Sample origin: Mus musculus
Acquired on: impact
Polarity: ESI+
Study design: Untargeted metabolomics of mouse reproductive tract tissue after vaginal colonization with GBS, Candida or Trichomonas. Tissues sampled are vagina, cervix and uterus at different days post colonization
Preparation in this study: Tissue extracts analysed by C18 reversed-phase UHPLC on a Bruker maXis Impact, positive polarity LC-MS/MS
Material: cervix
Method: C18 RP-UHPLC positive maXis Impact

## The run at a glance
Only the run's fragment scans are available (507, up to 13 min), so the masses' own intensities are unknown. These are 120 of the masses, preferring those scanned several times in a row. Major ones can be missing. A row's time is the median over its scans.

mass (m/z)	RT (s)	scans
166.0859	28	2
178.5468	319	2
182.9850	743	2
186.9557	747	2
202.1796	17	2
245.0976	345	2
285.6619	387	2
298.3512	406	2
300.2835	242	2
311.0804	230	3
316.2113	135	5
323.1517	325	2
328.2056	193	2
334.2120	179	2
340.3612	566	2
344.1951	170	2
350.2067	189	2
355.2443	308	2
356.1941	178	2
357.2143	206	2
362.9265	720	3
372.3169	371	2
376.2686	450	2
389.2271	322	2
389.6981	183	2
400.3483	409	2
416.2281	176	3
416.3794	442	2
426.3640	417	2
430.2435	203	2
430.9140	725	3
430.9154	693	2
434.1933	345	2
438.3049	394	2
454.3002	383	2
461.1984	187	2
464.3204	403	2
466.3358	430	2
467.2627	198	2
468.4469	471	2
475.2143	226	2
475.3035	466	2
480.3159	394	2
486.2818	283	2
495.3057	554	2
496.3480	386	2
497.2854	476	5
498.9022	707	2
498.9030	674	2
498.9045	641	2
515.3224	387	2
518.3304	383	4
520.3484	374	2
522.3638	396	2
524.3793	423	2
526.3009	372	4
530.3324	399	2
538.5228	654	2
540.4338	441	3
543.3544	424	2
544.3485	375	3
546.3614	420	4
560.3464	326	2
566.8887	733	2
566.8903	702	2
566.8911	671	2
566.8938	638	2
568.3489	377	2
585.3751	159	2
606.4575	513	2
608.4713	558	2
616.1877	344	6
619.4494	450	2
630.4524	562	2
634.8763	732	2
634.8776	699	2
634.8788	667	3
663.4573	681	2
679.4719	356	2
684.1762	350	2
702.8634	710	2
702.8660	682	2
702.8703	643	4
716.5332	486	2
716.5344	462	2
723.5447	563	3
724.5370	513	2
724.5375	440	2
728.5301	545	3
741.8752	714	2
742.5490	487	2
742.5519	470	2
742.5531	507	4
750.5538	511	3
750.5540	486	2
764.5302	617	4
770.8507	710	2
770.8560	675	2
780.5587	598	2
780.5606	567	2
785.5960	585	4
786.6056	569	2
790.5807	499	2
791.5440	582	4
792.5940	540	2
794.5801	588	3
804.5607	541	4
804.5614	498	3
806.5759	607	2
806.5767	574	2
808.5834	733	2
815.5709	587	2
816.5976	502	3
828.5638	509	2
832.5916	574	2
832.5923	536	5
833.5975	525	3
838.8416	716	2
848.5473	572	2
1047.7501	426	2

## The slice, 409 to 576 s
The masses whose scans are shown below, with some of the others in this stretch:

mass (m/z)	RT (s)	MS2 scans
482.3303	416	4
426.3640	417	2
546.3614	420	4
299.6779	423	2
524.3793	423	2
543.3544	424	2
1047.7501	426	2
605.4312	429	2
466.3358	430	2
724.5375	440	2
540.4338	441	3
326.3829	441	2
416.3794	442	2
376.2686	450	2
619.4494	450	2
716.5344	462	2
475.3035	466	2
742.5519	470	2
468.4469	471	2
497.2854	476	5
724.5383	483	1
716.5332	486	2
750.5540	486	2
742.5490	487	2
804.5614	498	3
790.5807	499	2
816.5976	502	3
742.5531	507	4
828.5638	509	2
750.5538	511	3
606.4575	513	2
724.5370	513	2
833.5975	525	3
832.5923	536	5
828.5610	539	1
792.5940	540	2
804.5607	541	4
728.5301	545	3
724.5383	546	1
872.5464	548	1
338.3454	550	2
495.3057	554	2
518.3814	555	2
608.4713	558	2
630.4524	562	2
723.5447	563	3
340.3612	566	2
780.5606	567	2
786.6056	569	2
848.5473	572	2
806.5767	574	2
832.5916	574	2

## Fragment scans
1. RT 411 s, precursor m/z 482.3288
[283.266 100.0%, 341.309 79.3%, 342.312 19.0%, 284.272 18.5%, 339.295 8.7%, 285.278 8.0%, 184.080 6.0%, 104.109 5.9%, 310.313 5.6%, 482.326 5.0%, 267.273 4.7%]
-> Ion formula probably C27H48NO4S+. The call may need more than this one scan.

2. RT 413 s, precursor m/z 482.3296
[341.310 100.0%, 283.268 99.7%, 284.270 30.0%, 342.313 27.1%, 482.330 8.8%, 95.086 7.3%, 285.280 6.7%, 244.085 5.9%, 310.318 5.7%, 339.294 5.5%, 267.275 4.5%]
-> Ion formula probably C27H48NO4S+. The call may need more than this one scan.

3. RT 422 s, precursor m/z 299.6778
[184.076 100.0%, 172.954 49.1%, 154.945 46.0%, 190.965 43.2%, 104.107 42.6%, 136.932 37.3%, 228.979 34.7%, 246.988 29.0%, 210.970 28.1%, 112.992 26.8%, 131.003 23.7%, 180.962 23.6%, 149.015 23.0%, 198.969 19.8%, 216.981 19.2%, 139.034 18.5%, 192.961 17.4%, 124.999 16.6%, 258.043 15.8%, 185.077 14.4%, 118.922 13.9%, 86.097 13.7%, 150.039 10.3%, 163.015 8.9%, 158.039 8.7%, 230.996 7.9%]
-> By mass alone: 86.097 C5H12N+. No formula scored well. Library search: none.

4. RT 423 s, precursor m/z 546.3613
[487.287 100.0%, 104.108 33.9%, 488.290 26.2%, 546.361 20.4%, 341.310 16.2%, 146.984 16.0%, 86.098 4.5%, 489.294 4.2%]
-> Mass differences fit C3H9N to 487.287. By mass alone: 104.108 C5H14NO+. Often a marker: 104.108 (choline); isomers are possible. No formula scored well. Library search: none.

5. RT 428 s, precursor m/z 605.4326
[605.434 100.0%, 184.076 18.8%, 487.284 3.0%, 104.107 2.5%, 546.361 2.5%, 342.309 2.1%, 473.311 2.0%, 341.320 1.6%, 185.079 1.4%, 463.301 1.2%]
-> Mass differences fit C3H9N to 546.361. By mass alone: 104.107 C5H14NO+. No formula scored well. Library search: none.

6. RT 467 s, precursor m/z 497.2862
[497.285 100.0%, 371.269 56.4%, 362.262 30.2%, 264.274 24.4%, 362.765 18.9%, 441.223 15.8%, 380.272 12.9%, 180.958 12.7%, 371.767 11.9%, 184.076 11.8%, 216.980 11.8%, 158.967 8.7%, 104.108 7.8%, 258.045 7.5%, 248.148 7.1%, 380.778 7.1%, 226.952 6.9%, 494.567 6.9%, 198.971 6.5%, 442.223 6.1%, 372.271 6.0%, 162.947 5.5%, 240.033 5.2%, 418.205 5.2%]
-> Mass differences fit C4H8 to 441.223. By mass alone: 104.108 C5H14NO+. No formula scored well. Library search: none.

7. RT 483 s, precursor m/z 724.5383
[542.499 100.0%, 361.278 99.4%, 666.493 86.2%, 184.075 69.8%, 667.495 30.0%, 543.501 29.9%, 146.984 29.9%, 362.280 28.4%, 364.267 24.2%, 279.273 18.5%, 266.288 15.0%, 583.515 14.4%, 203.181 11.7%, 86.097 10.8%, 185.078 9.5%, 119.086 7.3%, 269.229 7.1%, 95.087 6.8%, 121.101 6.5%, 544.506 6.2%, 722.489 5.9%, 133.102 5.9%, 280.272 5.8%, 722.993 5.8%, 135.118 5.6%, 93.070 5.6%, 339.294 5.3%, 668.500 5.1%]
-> By mass alone: 133.102 C10H13+, 121.101 C9H13+, 119.086 C9H11+, 93.070 C7H9+, 86.097 C5H12N+. No formula scored well. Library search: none.

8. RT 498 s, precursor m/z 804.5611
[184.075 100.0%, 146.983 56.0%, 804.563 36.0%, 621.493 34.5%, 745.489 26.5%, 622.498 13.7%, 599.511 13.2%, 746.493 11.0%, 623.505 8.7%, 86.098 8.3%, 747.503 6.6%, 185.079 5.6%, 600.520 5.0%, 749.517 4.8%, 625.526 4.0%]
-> Mass differences fit C3H9N to 745.489. By mass alone: 86.098 C5H12N+. No formula scored well. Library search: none.

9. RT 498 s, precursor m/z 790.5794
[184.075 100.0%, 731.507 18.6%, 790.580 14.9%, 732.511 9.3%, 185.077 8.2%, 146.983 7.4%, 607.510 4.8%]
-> Ion formula probably C44H82NNaO7P+. Likely class: Glycerophospholipids.
Assigned peaks: m/z 790.580 precursor | m/z 146.983 C2H5NaO4P+

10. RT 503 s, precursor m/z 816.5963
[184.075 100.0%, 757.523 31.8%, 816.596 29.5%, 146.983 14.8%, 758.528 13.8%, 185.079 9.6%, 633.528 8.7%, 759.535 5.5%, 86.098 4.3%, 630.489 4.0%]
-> Ion formula probably C46H84NNaO7P+.
Assigned peaks: m/z 816.596 precursor | m/z 759.535 C43H77NaO7P+ loss of C3H7N | m/z 633.528 C43H69O3+ | m/z 630.489 C35H69NO6P+ loss of C11H15NaO | m/z 184.075 C12H10NO+

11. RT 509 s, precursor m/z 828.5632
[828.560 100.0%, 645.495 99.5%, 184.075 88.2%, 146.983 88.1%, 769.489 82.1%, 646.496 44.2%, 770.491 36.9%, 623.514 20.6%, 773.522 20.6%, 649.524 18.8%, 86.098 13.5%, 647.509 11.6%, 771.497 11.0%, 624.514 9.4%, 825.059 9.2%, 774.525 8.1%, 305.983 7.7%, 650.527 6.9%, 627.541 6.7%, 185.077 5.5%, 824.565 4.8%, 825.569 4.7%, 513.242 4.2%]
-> Mass differences fit C3H9N to 769.489. By mass alone: 86.098 C5H12N+. No formula scored well. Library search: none.

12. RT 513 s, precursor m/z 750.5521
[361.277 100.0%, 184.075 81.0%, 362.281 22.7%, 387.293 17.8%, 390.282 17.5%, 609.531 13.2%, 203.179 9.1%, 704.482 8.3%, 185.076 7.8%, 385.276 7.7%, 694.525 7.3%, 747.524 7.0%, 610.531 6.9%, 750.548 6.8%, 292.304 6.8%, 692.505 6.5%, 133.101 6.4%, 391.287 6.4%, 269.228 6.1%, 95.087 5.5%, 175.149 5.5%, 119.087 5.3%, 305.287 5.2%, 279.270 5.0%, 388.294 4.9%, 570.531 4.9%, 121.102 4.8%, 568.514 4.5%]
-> Mass differences fit C2H8NO4P to 609.531. By mass alone: 133.101 C10H13+, 119.087 C9H11+, 95.087 C7H11+. No formula scored well. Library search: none.

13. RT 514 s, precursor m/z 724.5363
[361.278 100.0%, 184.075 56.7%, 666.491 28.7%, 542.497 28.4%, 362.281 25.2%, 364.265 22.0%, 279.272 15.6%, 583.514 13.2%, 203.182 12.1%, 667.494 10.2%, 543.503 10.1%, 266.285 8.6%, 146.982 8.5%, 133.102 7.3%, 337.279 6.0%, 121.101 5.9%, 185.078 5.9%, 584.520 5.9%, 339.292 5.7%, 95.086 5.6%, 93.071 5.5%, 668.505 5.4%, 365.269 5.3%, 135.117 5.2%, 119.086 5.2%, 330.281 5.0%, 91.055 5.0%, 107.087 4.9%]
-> Mass differences fit C2H8NO4P to 583.514. By mass alone: 135.117 C10H15+, 133.102 C10H13+, 121.101 C9H13+, 119.086 C9H11+, 95.086 C7H11+, 93.071 C7H9+, 91.055 C7H7+. No formula scored well. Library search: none.

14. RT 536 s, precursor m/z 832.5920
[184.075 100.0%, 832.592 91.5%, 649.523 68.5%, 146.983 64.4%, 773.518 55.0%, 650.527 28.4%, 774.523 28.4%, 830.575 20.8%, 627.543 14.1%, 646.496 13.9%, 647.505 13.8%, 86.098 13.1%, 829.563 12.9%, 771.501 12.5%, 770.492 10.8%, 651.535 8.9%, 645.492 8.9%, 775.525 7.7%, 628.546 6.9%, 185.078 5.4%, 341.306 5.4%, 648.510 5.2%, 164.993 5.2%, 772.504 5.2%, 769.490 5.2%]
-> Likely formula C48H82NO8P ([M+H]+, ion C48H83NO8P+). This scan alone may not settle the call.
Assigned peaks: m/z 832.592 precursor | m/z 774.523 C45H75O8P+• | m/z 646.496 C39H69NO4P+ loss of C9H14O4 | m/z 341.306 C21H41O3+ | m/z 184.075 C5H15NO4P+ | m/z 86.098 C5H12N+

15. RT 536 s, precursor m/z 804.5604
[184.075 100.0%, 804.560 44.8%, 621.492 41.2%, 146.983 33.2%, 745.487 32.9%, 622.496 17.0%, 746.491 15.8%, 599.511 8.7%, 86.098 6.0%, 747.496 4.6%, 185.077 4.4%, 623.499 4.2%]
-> Likely the lipid PC 38:7 (C46H78NO8P, [M+H]+). This scan alone may not settle the call.
Assigned peaks: m/z 804.560 precursor | m/z 745.487 C43H70O8P+ loss of C3H9N

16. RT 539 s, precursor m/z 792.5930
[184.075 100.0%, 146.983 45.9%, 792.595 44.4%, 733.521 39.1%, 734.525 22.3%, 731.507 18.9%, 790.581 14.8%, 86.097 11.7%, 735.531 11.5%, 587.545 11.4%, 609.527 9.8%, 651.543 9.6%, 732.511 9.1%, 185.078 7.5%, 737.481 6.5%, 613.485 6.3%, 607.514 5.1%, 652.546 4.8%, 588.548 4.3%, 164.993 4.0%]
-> Mass differences fit C3H9N to 733.521. By mass alone: 86.097 C5H12N+. No formula scored well. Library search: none.

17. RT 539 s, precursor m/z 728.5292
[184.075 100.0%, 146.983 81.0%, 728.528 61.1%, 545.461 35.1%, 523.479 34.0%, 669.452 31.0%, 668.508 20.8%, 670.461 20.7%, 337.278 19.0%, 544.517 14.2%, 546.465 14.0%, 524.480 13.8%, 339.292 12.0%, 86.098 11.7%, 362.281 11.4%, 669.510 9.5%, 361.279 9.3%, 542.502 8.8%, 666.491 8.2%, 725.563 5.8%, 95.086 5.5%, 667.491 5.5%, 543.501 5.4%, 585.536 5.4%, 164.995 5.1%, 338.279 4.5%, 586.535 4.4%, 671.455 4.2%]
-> Mass differences fit C2H4O2 to 668.508. By mass alone: 95.086 C7H11+. No formula scored well. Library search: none.

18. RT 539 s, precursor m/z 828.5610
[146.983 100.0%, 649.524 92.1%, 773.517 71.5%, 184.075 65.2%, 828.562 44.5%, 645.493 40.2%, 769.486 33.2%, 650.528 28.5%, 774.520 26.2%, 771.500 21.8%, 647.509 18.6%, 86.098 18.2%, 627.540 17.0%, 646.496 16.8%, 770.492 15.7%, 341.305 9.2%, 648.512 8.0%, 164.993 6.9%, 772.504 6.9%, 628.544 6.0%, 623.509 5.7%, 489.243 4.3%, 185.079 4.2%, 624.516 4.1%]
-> Mass differences fit C3H9N to 769.486. By mass alone: 86.098 C5H12N+. No formula scored well. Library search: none.

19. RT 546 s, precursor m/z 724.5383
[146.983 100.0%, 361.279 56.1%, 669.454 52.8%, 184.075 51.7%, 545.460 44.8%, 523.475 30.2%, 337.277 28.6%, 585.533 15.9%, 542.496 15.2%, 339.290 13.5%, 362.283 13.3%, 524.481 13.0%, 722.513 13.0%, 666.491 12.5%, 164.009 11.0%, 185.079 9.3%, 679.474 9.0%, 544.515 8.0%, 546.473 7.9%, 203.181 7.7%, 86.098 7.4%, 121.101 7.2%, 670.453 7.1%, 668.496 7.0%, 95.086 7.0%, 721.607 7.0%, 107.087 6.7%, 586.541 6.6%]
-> By mass alone: 121.101 C9H13+, 95.086 C7H11+. No formula scored well. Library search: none.

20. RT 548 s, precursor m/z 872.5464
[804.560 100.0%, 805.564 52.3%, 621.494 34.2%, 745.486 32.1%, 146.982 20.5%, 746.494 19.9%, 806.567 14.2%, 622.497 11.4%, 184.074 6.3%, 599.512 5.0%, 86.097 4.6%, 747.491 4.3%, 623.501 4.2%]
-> Ion formula probably C47H80NNaO10P+. Another ion of the same compound would help confirm this.

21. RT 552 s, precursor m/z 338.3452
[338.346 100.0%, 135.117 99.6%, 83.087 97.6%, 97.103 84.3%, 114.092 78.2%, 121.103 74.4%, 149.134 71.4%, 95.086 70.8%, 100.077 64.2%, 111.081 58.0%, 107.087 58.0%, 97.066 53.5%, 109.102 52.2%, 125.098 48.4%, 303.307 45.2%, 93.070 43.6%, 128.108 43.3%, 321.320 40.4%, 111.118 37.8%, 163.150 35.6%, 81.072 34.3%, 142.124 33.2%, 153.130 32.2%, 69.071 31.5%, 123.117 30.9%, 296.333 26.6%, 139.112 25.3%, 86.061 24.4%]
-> Mass differences fit NH3 to 321.320, H2O + NH3 to 303.307. By mass alone: 135.117 C10H15+, 128.108 C7H14NO+, 123.117 C9H15+, 114.092 C6H12NO+, 109.102 C8H13+, 107.087 C8H11+, 100.077 C5H10NO+, 97.066 C6H9O+, 95.086 C7H11+, 93.070 C7H9+, 86.061 C4H8NO+, 83.087 C6H11+. No formula scored well. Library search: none.

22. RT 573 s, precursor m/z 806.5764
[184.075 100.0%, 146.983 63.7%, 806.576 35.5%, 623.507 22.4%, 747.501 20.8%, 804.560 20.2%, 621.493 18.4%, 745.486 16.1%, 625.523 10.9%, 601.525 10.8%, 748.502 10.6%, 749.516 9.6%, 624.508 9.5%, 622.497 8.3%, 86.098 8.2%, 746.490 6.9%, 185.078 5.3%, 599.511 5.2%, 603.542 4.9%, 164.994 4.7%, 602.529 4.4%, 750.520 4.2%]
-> Likely formula C46H80NO8P ([M+H]+, ion C46H81NO8P+). This scan alone may not settle the call.
Assigned peaks: m/z 806.576 precursor | m/z 749.516 C43H74O8P+ loss of C3H7N | m/z 748.502 C43H73O8P+• | m/z 747.501 C43H72O8P+ loss of C3H9N | m/z 623.507 C41H67O4+ loss of C5H14NO4P | m/z 184.075 C5H15NO4P+

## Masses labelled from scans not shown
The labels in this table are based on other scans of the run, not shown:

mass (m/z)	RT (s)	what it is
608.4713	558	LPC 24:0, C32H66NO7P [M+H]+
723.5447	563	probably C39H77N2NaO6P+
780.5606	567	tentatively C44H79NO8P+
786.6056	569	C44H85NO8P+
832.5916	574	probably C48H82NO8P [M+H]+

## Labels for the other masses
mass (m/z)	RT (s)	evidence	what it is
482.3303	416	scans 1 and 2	tentatively C27H48NO4S+
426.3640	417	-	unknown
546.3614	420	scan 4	unknown
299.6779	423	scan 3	unknown
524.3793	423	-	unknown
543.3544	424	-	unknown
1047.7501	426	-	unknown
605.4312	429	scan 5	unknown
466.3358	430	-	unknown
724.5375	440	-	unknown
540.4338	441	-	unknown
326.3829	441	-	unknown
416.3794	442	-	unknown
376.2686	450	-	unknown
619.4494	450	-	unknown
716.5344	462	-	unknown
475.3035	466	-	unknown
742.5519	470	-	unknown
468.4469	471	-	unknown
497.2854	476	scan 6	unknown
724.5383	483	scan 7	unknown
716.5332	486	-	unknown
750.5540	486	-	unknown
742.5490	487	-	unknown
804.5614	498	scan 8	unknown
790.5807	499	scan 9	tentatively C44H82NNaO7P+
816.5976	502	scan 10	tentatively C46H84NNaO7P+
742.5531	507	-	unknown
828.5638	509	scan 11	unknown
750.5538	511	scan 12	unknown
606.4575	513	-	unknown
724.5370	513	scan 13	unknown
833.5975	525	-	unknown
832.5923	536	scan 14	probably C48H82NO8P [M+H]+
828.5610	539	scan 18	unknown
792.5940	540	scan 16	unknown
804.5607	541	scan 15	likely PC 38:7, C46H78NO8P [M+H]+
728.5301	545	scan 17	unknown
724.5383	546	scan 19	unknown
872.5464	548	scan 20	tentatively C47H80NNaO10P+
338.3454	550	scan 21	unknown
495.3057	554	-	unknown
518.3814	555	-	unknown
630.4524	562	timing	probably [M+Na]+ of the molecule that gives 608.4713 (LPC 24:0)
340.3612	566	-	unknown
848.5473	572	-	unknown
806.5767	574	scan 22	probably C46H80NO8P [M+H]+

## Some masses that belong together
- At 558 s, 2 masses probably come from one molecule, LPC 24:0 (C32H66NO7P): 608.4713 [M+H]+ and 630.4524 [M+Na]+.